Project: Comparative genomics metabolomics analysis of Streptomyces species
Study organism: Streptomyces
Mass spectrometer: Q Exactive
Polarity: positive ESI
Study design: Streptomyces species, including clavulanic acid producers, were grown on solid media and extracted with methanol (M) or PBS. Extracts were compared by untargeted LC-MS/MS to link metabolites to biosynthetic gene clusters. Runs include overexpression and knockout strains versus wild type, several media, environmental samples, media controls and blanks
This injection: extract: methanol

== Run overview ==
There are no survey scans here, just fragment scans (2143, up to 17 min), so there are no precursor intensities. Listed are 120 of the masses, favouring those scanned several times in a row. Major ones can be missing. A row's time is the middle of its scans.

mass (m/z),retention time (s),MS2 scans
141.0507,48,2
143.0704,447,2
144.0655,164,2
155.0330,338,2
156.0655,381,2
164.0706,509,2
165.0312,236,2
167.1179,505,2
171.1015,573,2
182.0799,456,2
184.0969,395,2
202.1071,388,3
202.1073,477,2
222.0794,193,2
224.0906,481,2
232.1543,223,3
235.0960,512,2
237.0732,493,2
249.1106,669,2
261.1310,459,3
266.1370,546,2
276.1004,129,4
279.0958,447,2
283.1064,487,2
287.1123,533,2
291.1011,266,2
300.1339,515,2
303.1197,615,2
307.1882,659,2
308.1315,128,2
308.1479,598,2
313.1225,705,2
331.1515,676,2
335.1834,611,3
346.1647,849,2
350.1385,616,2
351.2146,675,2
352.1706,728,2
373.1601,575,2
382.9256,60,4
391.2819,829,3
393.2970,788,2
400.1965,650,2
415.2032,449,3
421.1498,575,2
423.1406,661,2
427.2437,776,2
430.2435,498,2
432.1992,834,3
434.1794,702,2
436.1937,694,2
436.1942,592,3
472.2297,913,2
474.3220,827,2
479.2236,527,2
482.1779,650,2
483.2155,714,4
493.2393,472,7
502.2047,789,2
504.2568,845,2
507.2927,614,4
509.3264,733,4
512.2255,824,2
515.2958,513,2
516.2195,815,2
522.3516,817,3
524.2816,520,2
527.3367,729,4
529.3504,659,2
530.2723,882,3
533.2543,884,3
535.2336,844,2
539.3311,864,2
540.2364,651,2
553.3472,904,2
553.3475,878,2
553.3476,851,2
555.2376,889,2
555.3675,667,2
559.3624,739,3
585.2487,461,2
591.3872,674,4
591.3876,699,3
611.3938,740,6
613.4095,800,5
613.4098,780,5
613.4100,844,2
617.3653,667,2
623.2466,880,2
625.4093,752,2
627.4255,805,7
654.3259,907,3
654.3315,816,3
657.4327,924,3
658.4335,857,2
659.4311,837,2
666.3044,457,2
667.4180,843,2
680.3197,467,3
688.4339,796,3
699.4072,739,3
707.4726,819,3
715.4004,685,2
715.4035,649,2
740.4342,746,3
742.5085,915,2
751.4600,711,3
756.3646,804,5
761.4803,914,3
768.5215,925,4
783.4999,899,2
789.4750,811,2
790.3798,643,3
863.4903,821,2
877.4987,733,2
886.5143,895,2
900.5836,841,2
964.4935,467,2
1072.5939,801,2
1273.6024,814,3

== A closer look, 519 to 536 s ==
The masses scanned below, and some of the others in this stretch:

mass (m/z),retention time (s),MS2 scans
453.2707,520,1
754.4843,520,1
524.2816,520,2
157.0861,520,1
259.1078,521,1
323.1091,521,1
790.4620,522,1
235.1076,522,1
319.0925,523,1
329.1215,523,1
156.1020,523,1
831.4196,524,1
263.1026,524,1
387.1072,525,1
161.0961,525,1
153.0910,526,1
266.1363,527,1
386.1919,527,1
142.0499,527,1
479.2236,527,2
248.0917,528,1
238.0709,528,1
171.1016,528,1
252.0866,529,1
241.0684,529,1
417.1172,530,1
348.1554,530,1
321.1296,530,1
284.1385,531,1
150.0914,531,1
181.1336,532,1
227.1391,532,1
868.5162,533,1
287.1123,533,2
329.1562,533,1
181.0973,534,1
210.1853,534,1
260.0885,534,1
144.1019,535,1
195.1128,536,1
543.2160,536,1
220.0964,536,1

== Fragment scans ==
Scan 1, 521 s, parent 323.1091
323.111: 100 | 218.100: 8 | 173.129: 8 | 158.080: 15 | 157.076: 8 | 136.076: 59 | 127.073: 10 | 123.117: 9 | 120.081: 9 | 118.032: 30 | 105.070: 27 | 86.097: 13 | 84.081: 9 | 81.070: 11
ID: Formula candidates: C12H23N2O4S2+, score 0.08. Fragments with one fitting formula: 123.117 C9H15+, 120.081 C8H10N+, 105.070 C8H9+, 86.097 C5H12N+, 84.081 C5H10N+, 81.070 C6H9+.

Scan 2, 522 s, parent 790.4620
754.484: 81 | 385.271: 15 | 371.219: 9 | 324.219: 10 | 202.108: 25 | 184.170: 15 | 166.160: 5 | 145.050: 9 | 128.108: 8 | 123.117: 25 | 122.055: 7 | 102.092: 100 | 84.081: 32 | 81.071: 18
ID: Fragments with one fitting formula: 166.160 C11H20N+, 128.108 C7H14NO+, 123.117 C9H15+, 102.092 C5H12NO+, 84.081 C5H10N+, 81.071 C6H9+.

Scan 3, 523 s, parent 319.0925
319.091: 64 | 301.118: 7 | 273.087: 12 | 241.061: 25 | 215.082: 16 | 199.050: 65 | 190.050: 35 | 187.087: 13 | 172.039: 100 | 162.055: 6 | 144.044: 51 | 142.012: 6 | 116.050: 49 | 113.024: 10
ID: Composition C15H15N2O6+; not identified further. Likely class: Carboxylic acids and derivatives.
Fragment ions: 113.024 = C5H5O3+; 116.050 = C8H6N+; 144.044 = C9H6NO+; 162.055 = C9H8NO2+; 172.039 = C10H6NO2+; 187.087 = C11H11N2O+; 190.050 = C10H8NO3+; 199.050 = C11H7N2O2+; 215.082 = C12H11N2O2+; 241.061 = C13H9N2O3+ (C2H6O3 lost); 273.087 = C14H13N2O4+ (CH2O2 lost); 319.091 = C15H15N2O6+ precursor

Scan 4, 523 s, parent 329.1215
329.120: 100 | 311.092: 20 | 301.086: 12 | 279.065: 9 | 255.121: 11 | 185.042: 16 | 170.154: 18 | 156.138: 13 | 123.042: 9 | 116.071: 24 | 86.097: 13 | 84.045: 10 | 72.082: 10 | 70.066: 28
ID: Precursor loses C2H2O3 to 255.121. Fragments with one fitting formula: 116.071 C5H10NO2+, 86.097 C5H12N+, 84.045 C4H6NO+, 72.082 C4H10N+, 70.066 C4H8N+.

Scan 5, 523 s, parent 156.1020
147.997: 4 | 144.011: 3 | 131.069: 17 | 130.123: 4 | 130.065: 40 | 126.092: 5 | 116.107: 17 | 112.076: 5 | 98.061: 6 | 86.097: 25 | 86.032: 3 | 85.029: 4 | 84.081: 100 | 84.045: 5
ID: Composition C8H14NO2+; not identified further.
Fragment ions: 84.045 = C4H6NO+ (C4H8O lost); 84.081 = C5H10N+ (C3H4O2 lost); 86.097 = C5H12N+ (C3H2O2 lost); 98.061 = C5H8NO+ (C3H6O lost); 112.076 = C6H10NO+ (C2H4O lost); 126.092 = C7H12NO+ (CH2O lost)

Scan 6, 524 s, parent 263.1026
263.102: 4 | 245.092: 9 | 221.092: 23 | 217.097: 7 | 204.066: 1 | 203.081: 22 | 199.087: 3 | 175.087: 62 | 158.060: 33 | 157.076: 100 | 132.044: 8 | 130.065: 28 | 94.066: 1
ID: Ion C13H15N2O4+, likely [M+H]+ of C13H14N2O4; structure open.
Fragment ions: 130.065 = C9H8N+; 132.044 = C8H6NO+; 157.076 = C10H9N2+; 158.060 = C10H8NO+; 175.087 = C10H11N2O+ (C3H4O3 lost); 203.081 = C11H11N2O2+ (C2H4O2 lost); 217.097 = C12H13N2O2+ (CH2O2 lost); 221.092 = C11H13N2O3+ (C2H2O lost); 245.092 = C13H13N2O3+ (H2O lost); 263.102 = C13H15N2O4+ precursor
Ranked candidates for C13H14N2O4 [M+H]+: CC(=O)N1C(C(=O)O)CC2(O)c3ccccc3NC12 40%; 2-acetamido-3-(2-oxo-1,3-dihydroindol-3-yl)propanoic acid, CC(=O)NC(CC1C(=O)Nc2ccccc21)C(=O)O 16%; other 44%

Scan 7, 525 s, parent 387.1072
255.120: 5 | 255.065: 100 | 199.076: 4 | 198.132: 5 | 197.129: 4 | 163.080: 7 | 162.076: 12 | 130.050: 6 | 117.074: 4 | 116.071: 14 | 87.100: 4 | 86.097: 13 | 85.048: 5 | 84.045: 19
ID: Precursor loses C5H8O4 to 255.065. Fragments with one fitting formula: 130.050 C5H8NO3+, 116.071 C5H10NO2+, 86.097 C5H12N+, 84.045 C4H6NO+.

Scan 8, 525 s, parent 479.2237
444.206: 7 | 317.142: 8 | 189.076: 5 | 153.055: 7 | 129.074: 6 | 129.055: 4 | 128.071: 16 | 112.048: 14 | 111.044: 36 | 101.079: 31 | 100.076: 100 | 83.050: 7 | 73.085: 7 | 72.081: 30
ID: Best ion formula, uncertain: C20H35N2O11+. Another ion of the same compound would help confirm this.
Fragment ions: 72.081 = C4H10N+; 83.050 = C5H7O+; 100.076 = C5H10NO+; 111.044 = C6H7O2+; 128.071 = C6H10NO2+; 129.055 = C6H9O3+; 153.055 = C8H9O3+; 189.076 = C8H13O5+

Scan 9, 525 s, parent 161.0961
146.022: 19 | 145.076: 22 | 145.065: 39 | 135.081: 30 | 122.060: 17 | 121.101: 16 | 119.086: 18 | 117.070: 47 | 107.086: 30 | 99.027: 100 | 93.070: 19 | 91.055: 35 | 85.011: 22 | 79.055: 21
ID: Composition C11H13O+; not identified further.
Fragment ions: 79.055 = C6H7+ (C5H6O lost); 91.055 = C7H7+ (C4H6O lost); 93.070 = C7H9+ (C4H4O lost); 107.086 = C8H11+ (C3H2O lost); 117.070 = C9H9+ (C2H4O lost); 119.086 = C9H11+ (C2H2O lost); 135.081 = C9H11O+ (C2H2 lost); 145.065 = C10H9O+ (CH4 lost)
Ranked candidates for C11H14O2 [M+H-H2O]+: Methyl isoeugenol, CC=Cc1ccc(OC)c(OC)c1 13%; other 87%

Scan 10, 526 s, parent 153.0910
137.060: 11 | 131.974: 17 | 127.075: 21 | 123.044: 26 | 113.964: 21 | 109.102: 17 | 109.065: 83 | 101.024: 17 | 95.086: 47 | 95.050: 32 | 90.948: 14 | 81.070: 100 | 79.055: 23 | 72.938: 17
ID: Composition C9H13O2+; not identified further.
Fragment ions: 79.055 = C6H7+ (C3H6O2 lost); 81.070 = C6H9+ (C3H4O2 lost); 95.050 = C6H7O+ (C3H6O lost); 95.086 = C7H11+ (C2H2O2 lost); 109.065 = C7H9O+ (C2H4O lost); 109.102 = C8H13+ (CO2 lost); 123.044 = C7H7O2+ (C2H6 lost); 127.075 = C7H11O2+ (C2H2 lost); 137.060 = C8H9O2+ (CH4 lost)
Ranked candidates: Cc1ccc(C(C)CC=O)o1 as [M+H]+ 5%; 4-methoxy-2-propyl-2,3-dihydropyran-6-one, CCCC1CC(OC)=CC(=O)O1 as [M+H-H2O]+ 4%; 4-hydroxybut-2-enyl 2-methylbut-2-enoate, CC=C(C)C(=O)OCC=CCO as [M+H-H2O]+ 4%; other 87%

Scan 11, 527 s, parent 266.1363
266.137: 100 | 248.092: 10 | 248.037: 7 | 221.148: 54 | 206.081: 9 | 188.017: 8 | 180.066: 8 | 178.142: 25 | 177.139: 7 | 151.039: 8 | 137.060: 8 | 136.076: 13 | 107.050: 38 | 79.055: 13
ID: Best ion formula, uncertain: C12H21NNaO4+. A better scan would help confirm this.

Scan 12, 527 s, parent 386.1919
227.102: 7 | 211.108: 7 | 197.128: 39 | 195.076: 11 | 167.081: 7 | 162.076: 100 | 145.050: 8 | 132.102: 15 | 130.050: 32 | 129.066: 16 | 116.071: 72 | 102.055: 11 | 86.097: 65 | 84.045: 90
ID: Ion C17H28N3O7+, likely [M+H]+ of C17H27N3O7; structure open.
Fragment ions: 84.045 = C4H6NO+; 86.097 = C5H12N+; 102.055 = C4H8NO2+; 116.071 = C5H10NO2+; 129.066 = C5H9N2O2+; 130.050 = C5H8NO3+; 132.102 = C6H14NO2+; 145.050 = C6H9O4+; 162.076 = C6H12NO4+; 167.081 = C8H11N2O2+; 195.076 = C9H11N2O3+; 197.128 = C10H17N2O2+; 211.108 = C10H15N2O3+; 227.102 = C10H15N2O4+

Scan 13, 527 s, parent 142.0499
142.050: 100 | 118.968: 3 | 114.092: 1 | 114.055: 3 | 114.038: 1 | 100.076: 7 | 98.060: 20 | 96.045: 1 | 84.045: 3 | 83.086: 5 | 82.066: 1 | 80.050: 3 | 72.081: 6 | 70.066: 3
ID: Composition C6H8NO3+; not identified further. A better scan would help confirm this.
Fragment ions: 70.066 = C4H8N+ (C2O3 lost); 80.050 = C5H6N+ (CH2O3 lost); 84.045 = C4H6NO+ (C2H2O2 lost); 96.045 = C5H6NO+ (CH2O2 lost); 98.060 = C5H8NO+ (CO2 lost); 114.055 = C5H8NO2+ (CO lost); 142.050 = C6H8NO3+ precursor
Ranked candidates: O=C1CCC(C(=O)OCO)N1 as [M+H-H2O]+ (in silico) 15%; 3,6,7,7a-tetrahydropyrrolo[1,2-c][1,3]oxazole-1,5-dione, O=C1OCN2C(=O)CCC12 as [M+H]+ 4%; other 81%

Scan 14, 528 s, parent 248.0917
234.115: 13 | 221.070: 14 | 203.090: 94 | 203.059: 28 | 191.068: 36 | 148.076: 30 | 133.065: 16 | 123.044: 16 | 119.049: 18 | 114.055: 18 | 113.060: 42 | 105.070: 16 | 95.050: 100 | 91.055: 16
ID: Best ion formula, uncertain: C13H14NO4+.
Fragment ions: 91.055 = C7H7+; 95.050 = C6H7O+; 105.070 = C8H9+; 113.060 = C6H9O2+; 114.055 = C5H8NO2+; 119.049 = C8H7O+; 123.044 = C7H7O2+; 133.065 = C9H9O+; 148.076 = C9H10NO+; 203.059 = C11H9NO3+•; 221.070 = C11H11NO4+•

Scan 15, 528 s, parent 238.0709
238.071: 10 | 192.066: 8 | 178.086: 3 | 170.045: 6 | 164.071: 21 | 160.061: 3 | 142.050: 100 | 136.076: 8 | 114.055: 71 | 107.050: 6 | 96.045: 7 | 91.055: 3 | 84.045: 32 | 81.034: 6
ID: Tentatively O=C(CN1C(=O)CCC1C(=O)O)c1ccco1 (C11H11NO5, [M+H]+). Likely class: Carboxylic acids and derivatives.
Fragment ions: 81.034 = C5H5O+; 84.045 = C4H6NO+; 96.045 = C5H6NO+; 107.050 = C7H7O+; 114.055 = C5H8NO2+; 136.076 = C8H10NO+; 142.050 = C6H8NO3+ (C5H4O2 lost); 164.071 = C9H10NO2+ (C2H2O3 lost); 170.045 = C7H8NO4+ (C4H4O lost); 192.066 = C10H10NO3+ (CH2O2 lost); 238.071 = C11H12NO5+ precursor
Ranked candidates for C11H11NO5 [M+H]+: O=C(CN1C(=O)CCC1C(=O)O)c1ccco1 67%; other 33%

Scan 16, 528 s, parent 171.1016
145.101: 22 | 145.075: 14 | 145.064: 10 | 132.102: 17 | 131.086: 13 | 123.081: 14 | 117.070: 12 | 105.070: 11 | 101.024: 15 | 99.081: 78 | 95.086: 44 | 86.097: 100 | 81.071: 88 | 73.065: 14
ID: Precursor loses 3 H2O to 117.070. Fragments with one fitting formula: 123.081 C8H11O+, 105.070 C8H9+, 101.024 C4H5O3+, 99.081 C6H11O+, 95.086 C7H11+, 81.071 C6H9+, 73.065 C4H9O+.

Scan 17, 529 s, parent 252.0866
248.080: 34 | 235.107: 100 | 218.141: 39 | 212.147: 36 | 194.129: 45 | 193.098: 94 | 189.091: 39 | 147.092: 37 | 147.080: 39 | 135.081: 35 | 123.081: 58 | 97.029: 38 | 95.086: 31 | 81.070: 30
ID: Fragments with one fitting formula: 147.092 C9H11N2+, 135.081 C9H11O+, 123.081 C8H11O+, 97.029 C5H5O2+, 95.086 C7H11+, 81.070 C6H9+.

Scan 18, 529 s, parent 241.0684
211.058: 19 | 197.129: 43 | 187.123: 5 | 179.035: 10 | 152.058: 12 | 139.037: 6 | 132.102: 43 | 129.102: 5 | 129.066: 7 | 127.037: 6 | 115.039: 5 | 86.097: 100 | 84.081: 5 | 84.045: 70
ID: Precursor loses CH2O to 211.058. Fragments with one fitting formula: 129.066 C5H9N2O2+, 84.045 C4H6NO+.

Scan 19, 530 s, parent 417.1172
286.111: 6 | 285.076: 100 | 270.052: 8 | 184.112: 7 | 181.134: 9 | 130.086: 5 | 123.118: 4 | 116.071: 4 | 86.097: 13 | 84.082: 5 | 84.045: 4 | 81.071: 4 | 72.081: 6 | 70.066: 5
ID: Precursor loses C5H8O4 to 285.076. Fragments with one fitting formula: 130.086 C6H12NO2+, 86.097 C5H12N+, 84.082 C5H10N+, 72.081 C4H10N+, 70.066 C4H8N+.

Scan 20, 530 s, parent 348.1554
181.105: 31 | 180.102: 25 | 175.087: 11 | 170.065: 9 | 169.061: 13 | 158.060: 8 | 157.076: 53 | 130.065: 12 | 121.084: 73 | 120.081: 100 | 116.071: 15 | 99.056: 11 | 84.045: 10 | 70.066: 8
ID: Best ion formula, uncertain: C17H22N3O5+.
Fragment ions: 70.066 = C4H8N+; 84.045 = C4H6NO+; 99.056 = C4H7N2O+; 116.071 = C5H10NO2+; 120.081 = C8H10N+; 130.065 = C9H8N+; 157.076 = C10H9N2+; 158.060 = C10H8NO+; 169.061 = C7H9N2O3+; 175.087 = C10H11N2O+; 180.102 = C10H14NO2+

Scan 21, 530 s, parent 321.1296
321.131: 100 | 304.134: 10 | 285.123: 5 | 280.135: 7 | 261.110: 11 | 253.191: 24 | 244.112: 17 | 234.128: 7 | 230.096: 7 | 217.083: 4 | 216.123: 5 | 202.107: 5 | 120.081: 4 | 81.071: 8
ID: Best ion formula, uncertain: C12H21N2O8+. This spectrum alone may not be enough to confirm it.

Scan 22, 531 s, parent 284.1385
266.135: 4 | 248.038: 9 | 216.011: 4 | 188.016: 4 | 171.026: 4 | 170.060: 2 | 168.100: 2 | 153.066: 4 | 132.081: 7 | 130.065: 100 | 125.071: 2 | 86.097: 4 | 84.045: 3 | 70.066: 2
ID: Tentative: cyclo(L-Trp-L-Pro) (C16H17N3O2, [M+H]+), O=C1NC(Cc2c[nH]c3ccccc23)C(=O)N2CCCC12, or a close isomer.
Fragment ions: 70.066 = C4H8N+; 125.071 = C6H9N2O+; 130.065 = C9H8N+; 132.081 = C9H10N+; 153.066 = C7H9N2O2+; 170.060 = C11H8NO+

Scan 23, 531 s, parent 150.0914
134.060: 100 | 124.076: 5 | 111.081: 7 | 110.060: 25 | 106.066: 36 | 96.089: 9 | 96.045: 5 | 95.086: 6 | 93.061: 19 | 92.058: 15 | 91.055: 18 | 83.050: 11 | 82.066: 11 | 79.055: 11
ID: Composition C9H12NO+; not identified further.
Fragment ions: 79.055 = C6H7+ (C3H5NO lost); 82.066 = C5H8N+ (C4H4O lost); 83.050 = C5H7O+ (C4H5N lost); 91.055 = C7H7+ (C2H5NO lost); 95.086 = C7H11+ (C2HNO lost); 96.045 = C5H6NO+ (C4H6 lost); 106.066 = C7H8N+ (C2H4O lost); 110.060 = C6H8NO+ (C3H4 lost); 111.081 = C7H11O+ (C2HN lost); 124.076 = C7H10NO+ (C2H2 lost); 134.060 = C8H8NO+ (CH4 lost)

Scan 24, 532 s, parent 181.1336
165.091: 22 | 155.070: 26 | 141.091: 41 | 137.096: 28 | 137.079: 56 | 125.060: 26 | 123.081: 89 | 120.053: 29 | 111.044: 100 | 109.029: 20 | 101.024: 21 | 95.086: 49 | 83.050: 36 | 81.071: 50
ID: Best ion formula, uncertain: C10H17N2O+. A better scan would help confirm this. Much of the strong signal is not assigned to this ion.

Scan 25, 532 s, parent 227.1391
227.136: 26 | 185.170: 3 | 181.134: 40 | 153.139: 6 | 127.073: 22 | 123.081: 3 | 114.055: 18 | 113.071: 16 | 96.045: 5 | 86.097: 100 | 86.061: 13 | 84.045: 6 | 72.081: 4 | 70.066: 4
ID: Ion C11H19N2O3+, likely [M+H]+ of C11H18N2O3; structure open.
Fragment ions: 70.066 = C4H8N+; 84.045 = C4H6NO+; 86.061 = C4H8NO+; 86.097 = C5H12N+; 96.045 = C5H6NO+; 113.071 = C5H9N2O+; 114.055 = C5H8NO2+; 153.139 = C9H17N2+ (C2H2O3 lost); 181.134 = C10H17N2O+ (CH2O2 lost)
Ranked candidates for C11H18N2O3 [M+H]+: CC(C)CC1NC(=O)C2C(O)CCN2C1=O 3%; CCC(C)C1NC(=O)C2C(O)CCN2C1=O 3%; CC(C)CC1N=C(O)C2CCC(O)N2C1=O 3%; Staphyloamide A, CCC(C)C1NC(=O)C2(O)CCCN2C1=O 3%; other 88%

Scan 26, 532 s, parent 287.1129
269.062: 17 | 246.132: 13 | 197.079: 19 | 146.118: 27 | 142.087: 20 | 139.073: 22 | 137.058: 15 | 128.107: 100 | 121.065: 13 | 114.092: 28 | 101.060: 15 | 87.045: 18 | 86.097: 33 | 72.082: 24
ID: Fragments with one fitting formula: 142.087 C7H12NO2+, 128.107 C7H14NO+, 121.065 C8H9O+, 114.092 C6H12NO+, 101.060 C5H9O2+, 87.045 C4H7O2+, 86.097 C5H12N+, 72.082 C4H10N+.

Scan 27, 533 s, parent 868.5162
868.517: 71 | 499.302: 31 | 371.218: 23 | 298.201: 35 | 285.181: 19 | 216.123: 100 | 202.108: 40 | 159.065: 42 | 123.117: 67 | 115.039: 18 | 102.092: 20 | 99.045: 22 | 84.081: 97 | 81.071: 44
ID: Fragments with one fitting formula: 123.117 C9H15+, 115.039 C5H7O3+, 102.092 C5H12NO+, 99.045 C5H7O2+, 84.081 C5H10N+, 81.071 C6H9+.

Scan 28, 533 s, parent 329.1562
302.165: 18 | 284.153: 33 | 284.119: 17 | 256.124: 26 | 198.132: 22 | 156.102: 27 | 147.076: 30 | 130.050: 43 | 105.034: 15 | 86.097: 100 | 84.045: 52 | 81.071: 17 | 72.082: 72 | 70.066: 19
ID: Fragments with one fitting formula: 147.076 C5H11N2O3+, 86.097 C5H12N+, 84.045 C4H6NO+, 81.071 C6H9+, 72.082 C4H10N+, 70.066 C4H8N+.

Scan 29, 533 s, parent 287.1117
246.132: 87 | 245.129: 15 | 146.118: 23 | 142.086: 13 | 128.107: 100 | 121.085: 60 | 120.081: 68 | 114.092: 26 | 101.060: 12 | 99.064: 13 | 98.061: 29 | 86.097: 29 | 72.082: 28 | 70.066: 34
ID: Fragments with one fitting formula: 142.086 C7H12NO2+, 128.107 C7H14NO+, 120.081 C8H10N+, 114.092 C6H12NO+, 101.060 C5H9O2+, 98.061 C5H8NO+, 86.097 C5H12N+, 72.082 C4H10N+, 70.066 C4H8N+.

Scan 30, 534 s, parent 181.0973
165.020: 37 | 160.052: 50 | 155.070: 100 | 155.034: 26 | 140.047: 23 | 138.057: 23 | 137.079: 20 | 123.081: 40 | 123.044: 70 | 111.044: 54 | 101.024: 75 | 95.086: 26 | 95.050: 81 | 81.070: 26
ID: Best ion formula, uncertain: C9H13N2O2+.

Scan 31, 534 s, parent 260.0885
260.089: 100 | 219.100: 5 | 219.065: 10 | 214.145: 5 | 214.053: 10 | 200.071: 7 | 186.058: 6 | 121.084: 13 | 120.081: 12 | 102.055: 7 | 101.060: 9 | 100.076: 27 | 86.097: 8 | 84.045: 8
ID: Formula candidates: C9H14N3O6+, score 0.19. Fragments with one fitting formula: 120.081 C8H10N+, 102.055 C4H8NO2+, 101.060 C5H9O2+, 100.076 C5H10NO+, 86.097 C5H12N+, 84.045 C4H6NO+.

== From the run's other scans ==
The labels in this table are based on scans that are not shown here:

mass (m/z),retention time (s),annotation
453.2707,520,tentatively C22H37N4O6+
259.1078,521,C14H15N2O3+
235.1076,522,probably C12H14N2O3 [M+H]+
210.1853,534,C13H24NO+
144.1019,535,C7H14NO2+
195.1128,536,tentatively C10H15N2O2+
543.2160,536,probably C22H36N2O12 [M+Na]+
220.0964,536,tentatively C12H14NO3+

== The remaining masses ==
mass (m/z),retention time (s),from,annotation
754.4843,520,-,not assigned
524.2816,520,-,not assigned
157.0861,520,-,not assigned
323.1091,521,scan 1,not assigned
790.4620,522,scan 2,not assigned
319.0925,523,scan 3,C15H15N2O6+
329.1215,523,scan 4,not assigned
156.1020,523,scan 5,C8H14NO2+
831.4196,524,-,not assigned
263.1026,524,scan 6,probably C13H14N2O4 [M+H]+
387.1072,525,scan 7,not assigned
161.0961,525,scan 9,C11H13O+
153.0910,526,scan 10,C9H13O2+
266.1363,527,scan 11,tentatively C12H21NNaO4+
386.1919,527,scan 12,probably C17H27N3O7 [M+H]+
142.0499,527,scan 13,probably C6H8NO3+
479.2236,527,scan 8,tentatively C20H35N2O11+
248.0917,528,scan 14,tentatively C13H14NO4+
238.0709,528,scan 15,"tentatively O=C(CN1C(=O)CCC1C(=O)O)c1ccco1, C11H11NO5 [M+H]+"
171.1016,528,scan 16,not assigned
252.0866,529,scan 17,not assigned
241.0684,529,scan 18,not assigned
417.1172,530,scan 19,not assigned
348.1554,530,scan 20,tentatively C17H22N3O5+
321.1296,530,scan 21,tentatively C12H21N2O8+
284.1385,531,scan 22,"tentatively cyclo(L-Trp-L-Pro) or an isomer, C16H17N3O2 [M+H]+"
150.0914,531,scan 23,C9H12NO+
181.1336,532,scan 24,tentatively C10H17N2O+ (the spectrum may be mixed)
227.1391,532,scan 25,probably C11H18N2O3 [M+H]+
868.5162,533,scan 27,not assigned
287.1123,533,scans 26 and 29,not assigned
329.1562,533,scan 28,not assigned
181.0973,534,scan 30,tentatively C9H13N2O2+
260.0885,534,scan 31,not assigned